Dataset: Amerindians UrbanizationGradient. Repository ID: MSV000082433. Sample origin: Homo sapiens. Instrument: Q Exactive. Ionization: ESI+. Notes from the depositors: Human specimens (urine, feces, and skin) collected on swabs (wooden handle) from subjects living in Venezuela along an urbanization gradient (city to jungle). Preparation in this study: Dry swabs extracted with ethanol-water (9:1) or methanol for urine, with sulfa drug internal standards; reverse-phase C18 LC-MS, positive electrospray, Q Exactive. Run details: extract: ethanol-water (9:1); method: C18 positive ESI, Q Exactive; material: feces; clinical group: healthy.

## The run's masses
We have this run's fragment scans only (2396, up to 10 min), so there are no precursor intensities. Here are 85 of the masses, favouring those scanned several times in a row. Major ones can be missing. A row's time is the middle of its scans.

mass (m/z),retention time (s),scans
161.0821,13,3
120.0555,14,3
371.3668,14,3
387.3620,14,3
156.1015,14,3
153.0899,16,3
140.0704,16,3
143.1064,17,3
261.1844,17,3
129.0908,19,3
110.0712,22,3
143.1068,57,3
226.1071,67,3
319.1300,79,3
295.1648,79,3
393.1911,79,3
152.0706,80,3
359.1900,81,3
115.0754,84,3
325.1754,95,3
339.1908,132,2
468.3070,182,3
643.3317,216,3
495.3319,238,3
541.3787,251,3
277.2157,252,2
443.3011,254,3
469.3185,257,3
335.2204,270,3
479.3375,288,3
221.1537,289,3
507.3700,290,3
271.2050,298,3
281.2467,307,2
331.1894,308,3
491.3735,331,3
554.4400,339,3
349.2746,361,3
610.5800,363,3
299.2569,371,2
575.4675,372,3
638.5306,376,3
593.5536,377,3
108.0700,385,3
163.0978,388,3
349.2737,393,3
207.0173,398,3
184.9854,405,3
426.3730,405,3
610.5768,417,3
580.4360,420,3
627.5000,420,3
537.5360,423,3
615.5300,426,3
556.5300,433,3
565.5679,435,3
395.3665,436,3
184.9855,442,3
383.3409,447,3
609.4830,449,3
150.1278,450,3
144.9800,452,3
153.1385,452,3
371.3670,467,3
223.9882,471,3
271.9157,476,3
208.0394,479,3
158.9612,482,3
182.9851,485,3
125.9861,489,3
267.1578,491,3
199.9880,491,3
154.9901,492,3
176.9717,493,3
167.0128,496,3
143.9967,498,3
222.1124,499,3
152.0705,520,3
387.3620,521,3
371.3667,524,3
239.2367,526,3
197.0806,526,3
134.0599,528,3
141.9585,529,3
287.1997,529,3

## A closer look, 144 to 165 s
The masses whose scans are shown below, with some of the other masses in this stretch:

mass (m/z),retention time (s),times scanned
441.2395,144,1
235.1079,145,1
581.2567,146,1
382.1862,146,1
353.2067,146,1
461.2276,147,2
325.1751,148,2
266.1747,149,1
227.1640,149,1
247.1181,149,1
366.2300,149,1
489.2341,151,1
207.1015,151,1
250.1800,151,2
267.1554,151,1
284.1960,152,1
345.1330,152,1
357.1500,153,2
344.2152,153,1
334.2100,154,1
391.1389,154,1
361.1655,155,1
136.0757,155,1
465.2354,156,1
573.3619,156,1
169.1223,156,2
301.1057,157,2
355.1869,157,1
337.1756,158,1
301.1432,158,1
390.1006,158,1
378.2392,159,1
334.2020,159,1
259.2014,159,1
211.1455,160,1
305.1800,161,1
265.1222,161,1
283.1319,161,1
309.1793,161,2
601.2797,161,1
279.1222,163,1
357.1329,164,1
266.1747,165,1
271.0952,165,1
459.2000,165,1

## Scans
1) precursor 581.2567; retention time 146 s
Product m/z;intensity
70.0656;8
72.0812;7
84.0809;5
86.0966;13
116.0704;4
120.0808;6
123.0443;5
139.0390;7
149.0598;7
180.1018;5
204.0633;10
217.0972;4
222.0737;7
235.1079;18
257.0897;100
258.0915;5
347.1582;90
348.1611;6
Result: By mass alone: 120.0808 C8H10N+, 86.0966 C5H12N+, 84.0809 C5H10N+, 72.0812 C4H10N+, 70.0656 C4H8N+. Formula: undetermined. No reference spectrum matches.

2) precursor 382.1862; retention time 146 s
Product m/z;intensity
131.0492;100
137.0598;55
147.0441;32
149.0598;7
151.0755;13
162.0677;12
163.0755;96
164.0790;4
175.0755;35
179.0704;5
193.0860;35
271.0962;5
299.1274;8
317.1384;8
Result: C19H28NO7+; most likely C19H24O7 as [M+NH4]+. No structure assigned. Confidence 0.99.
Peak assignments:
- 317.1384: C18H21O5+
- 299.1274: C18H19O4+
- 271.0962: C16H15O4+
- 193.0860: C11H13O3+ (loss of C8H15NO4)
- 179.0704: C10H11O3+
- 175.0755: C11H11O2+
- 163.0755: C10H11O2+
- 162.0677: C10H10O2+•
- 151.0755: C9H11O2+
- 149.0598: C9H9O2+
- 147.0441: C9H7O2+
- 137.0598: C8H9O2+
- 131.0492: C9H7O+
Ranked candidates for C19H24O7 [M+NH4]+:
- COc1cc(C(O)C(CO)Oc2ccc(CCCO)cc2O)ccc1O, p=0.21
- something else, p=0.79

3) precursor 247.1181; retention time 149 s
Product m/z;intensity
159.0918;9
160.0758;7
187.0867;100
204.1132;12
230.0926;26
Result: C12H15N4O2+; most likely C12H14N4O2 as [M+H]+. No structure assigned. Confidence 0.96.
Peak assignments:
- 230.0926: C12H12N3O2+ (loss of NH3)
- 204.1132: C11H14N3O+ (loss of HNCO)
- 187.0867: C11H11N2O+ (loss of CH4N2O)
- 160.0758: C10H10NO+ (loss of C2H5N3O)
- 159.0918: C10H11N2+ (loss of C2H4N2O2)

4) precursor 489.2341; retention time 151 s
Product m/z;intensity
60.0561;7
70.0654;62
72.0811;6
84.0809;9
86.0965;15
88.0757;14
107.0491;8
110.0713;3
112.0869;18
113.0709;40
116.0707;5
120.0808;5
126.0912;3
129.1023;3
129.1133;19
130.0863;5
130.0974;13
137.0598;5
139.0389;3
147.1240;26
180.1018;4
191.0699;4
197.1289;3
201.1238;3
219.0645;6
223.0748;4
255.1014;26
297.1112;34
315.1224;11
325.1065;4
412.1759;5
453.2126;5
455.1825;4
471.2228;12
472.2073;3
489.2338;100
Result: C24H33N4O7+; most likely C24H32N4O7 as [M+H]+. No structure assigned. Confidence 0.86.
Peak assignments:
- 489.2338: C24H33N4O7+ precursor
- 472.2073: C24H30N3O7+ (loss of NH3)
- 471.2228: C24H31N4O6+ (loss of H2O)
- 453.2126: C24H29N4O5+ (loss of 2 H2O)
- 412.1759: C23H26NO6+ (loss of CH7N3O)
- 325.1065: C19H17O5+ (loss of C5H16N4O2)
- 315.1224: C18H19O5+ (loss of C6H14N4O2)
- 297.1112: C18H17O4+ (loss of C6H16N4O3)
- 255.1014: C16H15O3+
- 223.0748: C15H11O2+
- 219.0645: C12H11O4+
- 201.1238: C9H17N2O3+
- 197.1289: C10H17N2O2+
- 191.0699: C11H11O3+
- 180.1018: C10H14NO2+
- 147.1240: C5H15N4O+
- 139.0389: C7H7O3+
- 137.0598: C8H9O2+
- 130.0974: C5H12N3O+
- 130.0863: C6H12NO2+
- 129.1133: C5H13N4+
- 129.1023: C6H13N2O+
- 126.0912: C7H12NO+
- 120.0808: C8H10N+
- 116.0707: C5H10NO2+
- 113.0709: C5H9N2O+
- 112.0869: C5H10N3+
- 110.0713: C5H8N3+
- 107.0491: C7H7O+
- 88.0757: C4H10NO+
- 86.0965: C5H12N+
- 84.0809: C5H10N+
- 72.0811: C4H10N+
- 70.0654: C4H8N+

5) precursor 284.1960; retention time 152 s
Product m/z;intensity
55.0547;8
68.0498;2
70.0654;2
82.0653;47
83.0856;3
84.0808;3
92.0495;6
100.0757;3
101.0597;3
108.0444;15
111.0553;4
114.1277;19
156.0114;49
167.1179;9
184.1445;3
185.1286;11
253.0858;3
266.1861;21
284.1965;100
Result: Best ion formula, uncertain: C14H26N3O3+. Confidence 0.66.
Peak assignments:
- 284.1965: C14H26N3O3+ precursor
- 266.1861: C14H24N3O2+ (loss of H2O)
- 185.1286: C9H17N2O2+ (loss of C5H9NO)
- 184.1445: C9H18N3O+ (loss of C5H8O2)
- 167.1179: C9H15N2O+ (loss of C5H11NO2)
- 114.1277: C7H16N+ (loss of C7H10N2O3)
- 111.0553: C5H7N2O+ (loss of C9H19NO2)
- 108.0444: C6H6NO+ (loss of C8H20N2O2)
- 101.0597: C5H9O2+ (loss of C9H17N3O)
- 100.0757: C5H10NO+ (loss of C9H16N2O2)
- 92.0495: C6H6N+ (loss of C8H20N2O3)
- 84.0808: C5H10N+
- 83.0856: C6H11+
- 82.0653: C5H8N+
- 70.0654: C4H8N+
- 68.0498: C4H6N+
- 55.0547: C4H7+

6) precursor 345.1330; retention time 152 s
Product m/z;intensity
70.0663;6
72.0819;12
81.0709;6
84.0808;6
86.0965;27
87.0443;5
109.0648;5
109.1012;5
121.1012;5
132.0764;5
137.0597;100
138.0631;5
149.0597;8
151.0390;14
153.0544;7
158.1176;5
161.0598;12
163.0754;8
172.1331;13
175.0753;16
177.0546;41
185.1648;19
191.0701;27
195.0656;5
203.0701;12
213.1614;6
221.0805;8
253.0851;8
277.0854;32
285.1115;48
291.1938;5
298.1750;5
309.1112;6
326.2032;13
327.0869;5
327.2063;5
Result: Precursor loses C2H4O2 to 285.1115. By mass alone: 87.0443 C4H7O2+, 86.0965 C5H12N+, 84.0808 C5H10N+, 81.0709 C6H9+, 72.0819 C4H10N+, 70.0663 C4H8N+. Possible markers: 86.0965 (leucine or isoleucine immonium). Formula: undetermined. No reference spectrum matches.

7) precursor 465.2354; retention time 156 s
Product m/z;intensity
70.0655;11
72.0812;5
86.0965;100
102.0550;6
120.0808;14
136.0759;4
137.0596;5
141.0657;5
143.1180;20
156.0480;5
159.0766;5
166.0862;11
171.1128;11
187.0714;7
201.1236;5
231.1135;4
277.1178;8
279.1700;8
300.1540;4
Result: C22H33N4O7+; most likely C22H32N4O7 as [M+H]+. No structure assigned. Confidence 0.96. Class: Polypeptides.
Peak assignments:
- 300.1540: C13H22N3O5+ (loss of C9H11NO2)
- 279.1700: C15H23N2O3+ (loss of C7H10N2O4)
- 277.1178: C14H17N2O4+ (loss of C8H16N2O3)
- 231.1135: C13H15N2O2+
- 201.1236: C9H17N2O3+
- 187.0714: C7H11N2O4+
- 171.1128: C8H15N2O2+
- 166.0862: C9H12NO2+
- 159.0766: C6H11N2O3+
- 143.1180: C7H15N2O+
- 141.0657: C6H9N2O2+
- 137.0596: C8H9O2+
- 136.0759: C8H10NO+
- 120.0808: C8H10N+
- 102.0550: C4H8NO2+
- 86.0965: C5H12N+
- 72.0812: C4H10N+
- 70.0655: C4H8N+

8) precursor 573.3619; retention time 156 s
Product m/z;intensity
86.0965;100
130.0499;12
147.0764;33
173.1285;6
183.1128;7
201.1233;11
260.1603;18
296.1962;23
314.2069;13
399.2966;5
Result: Best ion formula, uncertain: C26H49N6O8+. The call may need more than this one scan. Confidence 0.52.
Peak assignments:
- 399.2966: C20H39N4O4+ (loss of C6H10N2O4)
- 314.2069: C15H28N3O4+
- 296.1962: C15H26N3O3+
- 260.1603: C11H22N3O4+
- 201.1233: C9H17N2O3+
- 183.1128: C9H15N2O2+
- 173.1285: C8H17N2O2+
- 147.0764: C5H11N2O3+
- 130.0499: C5H8NO3+
- 86.0965: C5H12N+
Ranked candidates for C26H48N6O8 [M+H]+:
- CCC(C)C(N)C(=O)NC(C(=O)NC(C)C(=O)NC(CCC(=O)O)C(=O)NC(CCCCN)C(=O)O)C(C)CC, p=0.21
- something else, p=0.79

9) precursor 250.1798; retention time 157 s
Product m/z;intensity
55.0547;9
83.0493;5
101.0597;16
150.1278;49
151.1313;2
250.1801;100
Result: Composition C15H24NO2+; not identified further. Confidence 1.00.
Peak assignments:
- 250.1801: C15H24NO2+ precursor
- 150.1278: C10H16N+ (loss of C5H8O2)
- 101.0597: C5H9O2+ (loss of C10H15N)
- 83.0493: C5H7O+ (loss of C10H17NO)
- 55.0547: C4H7+ (loss of C11H17NO2)

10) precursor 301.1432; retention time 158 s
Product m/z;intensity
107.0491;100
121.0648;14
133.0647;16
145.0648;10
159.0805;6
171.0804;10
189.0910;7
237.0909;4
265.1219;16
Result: Level 3: related to the [M+H-H2O]+ ion of Enterodiol, OCC(Cc1cccc(O)c1)C(CO)Cc1cccc(O)c1, with +O (+15.9949 Da). That gives C18H21O4+. The scaffold is a hypothesis.
Peak assignments:
- 189.0910: C12H13O2+ (loss of C6H8O2)
- 159.0805: C11H11O+ (loss of C7H10O3)
- 145.0648: C10H9O+ (loss of C8H12O3)
- 133.0647: C9H9O+ (loss of C9H12O3)
- 121.0648: C8H9O+ (loss of C10H12O3)
- 107.0491: C7H7O+ (loss of C11H14O3)

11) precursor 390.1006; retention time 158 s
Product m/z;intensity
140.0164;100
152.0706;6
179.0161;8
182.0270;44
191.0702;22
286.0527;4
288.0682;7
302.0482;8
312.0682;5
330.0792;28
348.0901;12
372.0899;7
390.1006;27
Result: C19H20NO6S+; most likely C19H19NO6S as [M+H]+. No structure assigned. Confidence 0.94.
Peak assignments:
- 390.1006: C19H20NO6S+ precursor
- 372.0899: C19H18NO5S+ (loss of H2O)
- 348.0901: C17H18NO5S+ (loss of C2H2O)
- 330.0792: C17H16NO4S+ (loss of C2H4O2)
- 312.0682: C17H14NO3S+ (loss of C2H6O3)
- 302.0482: C15H12NO4S+ (loss of C4H8O2)
- 288.0682: C15H14NO3S+ (loss of C4H6O3)
- 286.0527: C15H12NO3S+ (loss of C4H8O3)
- 191.0702: C11H11O3+ (loss of C8H9NO3S)
- 182.0270: C8H8NO2S+
- 179.0161: C9H7O2S+
- 152.0706: C8H10NO2+
- 140.0164: C6H6NOS+

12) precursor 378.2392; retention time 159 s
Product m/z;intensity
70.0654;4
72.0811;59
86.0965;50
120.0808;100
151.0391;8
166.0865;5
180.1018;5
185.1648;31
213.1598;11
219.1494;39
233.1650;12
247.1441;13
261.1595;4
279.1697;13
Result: C20H32N3O4+; most likely C20H31N3O4 as [M+H]+. No structure assigned. Confidence 0.88. Class: Polypeptides. This scan alone may not settle the call.
Peak assignments:
- 279.1697: C15H23N2O3+ (loss of C5H9NO)
- 261.1595: C15H21N2O2+ (loss of C5H11NO2)
- 247.1441: C14H19N2O2+ (loss of C6H13NO2)
- 233.1650: C14H21N2O+ (loss of C6H11NO3)
- 219.1494: C13H19N2O+ (loss of C7H13NO3)
- 213.1598: C11H21N2O2+ (loss of C9H11NO2)
- 185.1648: C10H21N2O+ (loss of C10H11NO3)
- 180.1018: C10H14NO2+ (loss of C10H18N2O2)
- 166.0865: C9H12NO2+
- 151.0391: C8H7O3+
- 120.0808: C8H10N+
- 86.0965: C5H12N+
- 72.0811: C4H10N+
- 70.0654: C4H8N+
Ranked candidates for C20H31N3O4 [M+H]+:
- Val-Leu-Phe, CC(C)CC(NC(=O)C(N)C(C)C)C(=O)NC(Cc1ccccc1)C(=O)O, p=0.15
- Val-Ile-Phe, CCC(C)C(NC(=O)C(N)C(C)C)C(=O)NC(Cc1ccccc1)C(=O)O, p=0.06
- something else, p=0.79

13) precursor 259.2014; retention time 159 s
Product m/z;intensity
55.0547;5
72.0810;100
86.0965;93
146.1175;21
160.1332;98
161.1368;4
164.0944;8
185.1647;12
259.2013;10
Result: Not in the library, but it fragments like H-Leu-Ile-OH (CCC(C)C(NC(=O)C(N)CC(C)C)C(=O)O) offset by +14.0157 = +CH2. Ion C13H27N2O3+, neutral C13H26N2O3. Probably one more CH2 (methylated form or homolog); the site is not known. The link is tentative.
Peak assignments:
- 259.2013: C13H27N2O3+ precursor
- 185.1647: C10H21N2O+ (loss of C3H6O2)
- 160.1332: C8H18NO2+ (loss of C5H9NO)
- 146.1175: C7H16NO2+ (loss of C6H11NO)
- 86.0965: C5H12N+ (loss of C8H15NO3)
- 72.0810: C4H10N+ (loss of C9H17NO3)
- 55.0547: C4H7+

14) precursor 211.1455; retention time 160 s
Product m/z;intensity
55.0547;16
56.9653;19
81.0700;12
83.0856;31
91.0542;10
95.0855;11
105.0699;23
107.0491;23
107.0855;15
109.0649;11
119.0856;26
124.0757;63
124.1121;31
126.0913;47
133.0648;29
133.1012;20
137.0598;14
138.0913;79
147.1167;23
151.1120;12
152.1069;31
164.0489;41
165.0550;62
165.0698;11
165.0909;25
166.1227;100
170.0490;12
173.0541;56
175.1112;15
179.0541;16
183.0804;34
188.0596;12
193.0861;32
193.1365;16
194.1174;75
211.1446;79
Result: Composition C11H19N2O2+; not identified further. Confidence 0.98.
Peak assignments:
- 211.1446: C11H19N2O2+ precursor
- 194.1174: C11H16NO2+ (loss of NH3)
- 166.1227: C10H16NO+ (loss of CH3NO)
- 165.0909: C10H13O2+ (loss of CH6N2)
- 152.1069: C9H14NO+ (loss of C2H5NO)
- 151.1120: C10H15O+ (loss of CH4N2O)
- 138.0913: C8H12NO+ (loss of C3H7NO)
- 137.0598: C8H9O2+ (loss of C3H10N2)
- 133.1012: C10H13+ (loss of CH6N2O2)
- 133.0648: C9H9O+
- 126.0913: C7H12NO+ (loss of C4H7NO)
- 124.1121: C8H14N+ (loss of C3H5NO2)
- 124.0757: C7H10NO+ (loss of C4H9NO)
- 119.0856: C9H11+ (loss of C2H8N2O2)
- 109.0649: C7H9O+ (loss of C4H10N2O)
- 107.0855: C8H11+ (loss of C3H8N2O2)
- 107.0491: C7H7O+ (loss of C4H12N2O)
- 105.0699: C8H9+ (loss of C3H10N2O2)
- 95.0855: C7H11+ (loss of C4H8N2O2)
- 91.0542: C7H7+ (loss of C4H12N2O2)
- 83.0856: C6H11+ (loss of C5H8N2O2)
- 81.0700: C6H9+ (loss of C5H10N2O2)
- 55.0547: C4H7+ (loss of C7H12N2O2)

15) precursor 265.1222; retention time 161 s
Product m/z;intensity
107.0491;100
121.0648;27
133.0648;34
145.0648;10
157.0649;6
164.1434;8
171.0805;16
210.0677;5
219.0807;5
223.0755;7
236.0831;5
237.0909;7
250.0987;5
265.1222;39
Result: Composition C18H17O2+; not identified further. Confidence 1.00.
Peak assignments:
- 265.1222: C18H17O2+ precursor
- 237.0909: C16H13O2+ (loss of C2H4)
- 223.0755: C15H11O2+ (loss of C3H6)
- 219.0807: C16H11O+ (loss of C2H6O)
- 171.0805: C12H11O+ (loss of C6H6O)
- 157.0649: C11H9O+ (loss of C7H8O)
- 145.0648: C10H9O+ (loss of C8H8O)
- 133.0648: C9H9O+ (loss of C9H8O)
- 121.0648: C8H9O+ (loss of C10H8O)
- 107.0491: C7H7O+ (loss of C11H10O)

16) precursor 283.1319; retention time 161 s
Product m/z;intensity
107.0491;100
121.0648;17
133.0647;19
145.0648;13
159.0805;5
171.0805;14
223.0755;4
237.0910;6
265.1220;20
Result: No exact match. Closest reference: Enterodiol, OCC(Cc1cccc(O)c1)C(CO)Cc1cccc(O)c1 ([M+H-H2O]+ 285.1485), shifted by -2.0157 (-H2). Ion formula C18H19O3+. The formula is firmer than the structure.
Peak assignments:
- 265.1220: C18H17O2+ (loss of H2O)
- 171.0805: C12H11O+ (loss of C6H8O2)
- 159.0805: C11H11O+ (loss of C7H8O2)
- 145.0648: C10H9O+ (loss of C8H10O2)
- 133.0647: C9H9O+ (loss of C9H10O2)
- 121.0648: C8H9O+ (loss of C10H10O2)
- 107.0491: C7H7O+ (loss of C11H12O2)

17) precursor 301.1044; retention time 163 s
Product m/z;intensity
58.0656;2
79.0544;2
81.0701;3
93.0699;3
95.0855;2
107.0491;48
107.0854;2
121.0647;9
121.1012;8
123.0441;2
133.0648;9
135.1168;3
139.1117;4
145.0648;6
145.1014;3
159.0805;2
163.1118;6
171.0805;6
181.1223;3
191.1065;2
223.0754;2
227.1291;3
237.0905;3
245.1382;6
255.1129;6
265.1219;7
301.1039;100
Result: By mass alone: 145.1014 C11H13+, 135.1168 C10H15+, 93.0699 C7H9+, 81.0701 C6H9+. Formula candidates: C17H17O5+ 0.11. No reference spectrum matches.

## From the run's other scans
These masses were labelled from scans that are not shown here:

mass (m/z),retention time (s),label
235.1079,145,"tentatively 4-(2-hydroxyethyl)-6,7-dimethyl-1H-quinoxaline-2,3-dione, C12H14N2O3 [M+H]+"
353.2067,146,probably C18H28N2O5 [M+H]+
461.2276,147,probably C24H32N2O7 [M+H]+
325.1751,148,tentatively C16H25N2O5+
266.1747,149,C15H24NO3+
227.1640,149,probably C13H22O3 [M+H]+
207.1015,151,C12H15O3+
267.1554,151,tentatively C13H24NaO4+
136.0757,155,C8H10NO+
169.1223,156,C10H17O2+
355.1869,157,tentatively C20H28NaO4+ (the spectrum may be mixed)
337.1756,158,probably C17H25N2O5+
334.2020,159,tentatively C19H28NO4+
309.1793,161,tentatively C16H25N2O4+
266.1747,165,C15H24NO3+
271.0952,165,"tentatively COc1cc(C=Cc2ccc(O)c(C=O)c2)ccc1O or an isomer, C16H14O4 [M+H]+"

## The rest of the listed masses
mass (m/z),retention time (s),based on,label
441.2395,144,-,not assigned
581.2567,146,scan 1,not assigned
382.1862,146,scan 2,probably C19H24O7 [M+NH4]+
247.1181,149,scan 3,probably C12H14N4O2 [M+H]+
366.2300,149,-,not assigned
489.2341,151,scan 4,probably C24H32N4O7 [M+H]+
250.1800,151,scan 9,C15H24NO2+
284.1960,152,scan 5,tentatively C14H26N3O3+
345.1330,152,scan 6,not assigned
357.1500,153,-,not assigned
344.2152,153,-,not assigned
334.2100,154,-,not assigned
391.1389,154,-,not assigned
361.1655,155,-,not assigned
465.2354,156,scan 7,probably C22H32N4O7 [M+H]+
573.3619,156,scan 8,tentatively C26H49N6O8+
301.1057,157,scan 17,not assigned
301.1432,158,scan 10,C18H21O4+
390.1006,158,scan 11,probably C19H19NO6S [M+H]+
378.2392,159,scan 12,probably C20H31N3O4 [M+H]+
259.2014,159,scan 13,C13H27N2O3+
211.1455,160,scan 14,C11H19N2O2+
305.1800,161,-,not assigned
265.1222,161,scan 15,C18H17O2+
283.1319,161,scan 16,C18H19O3+
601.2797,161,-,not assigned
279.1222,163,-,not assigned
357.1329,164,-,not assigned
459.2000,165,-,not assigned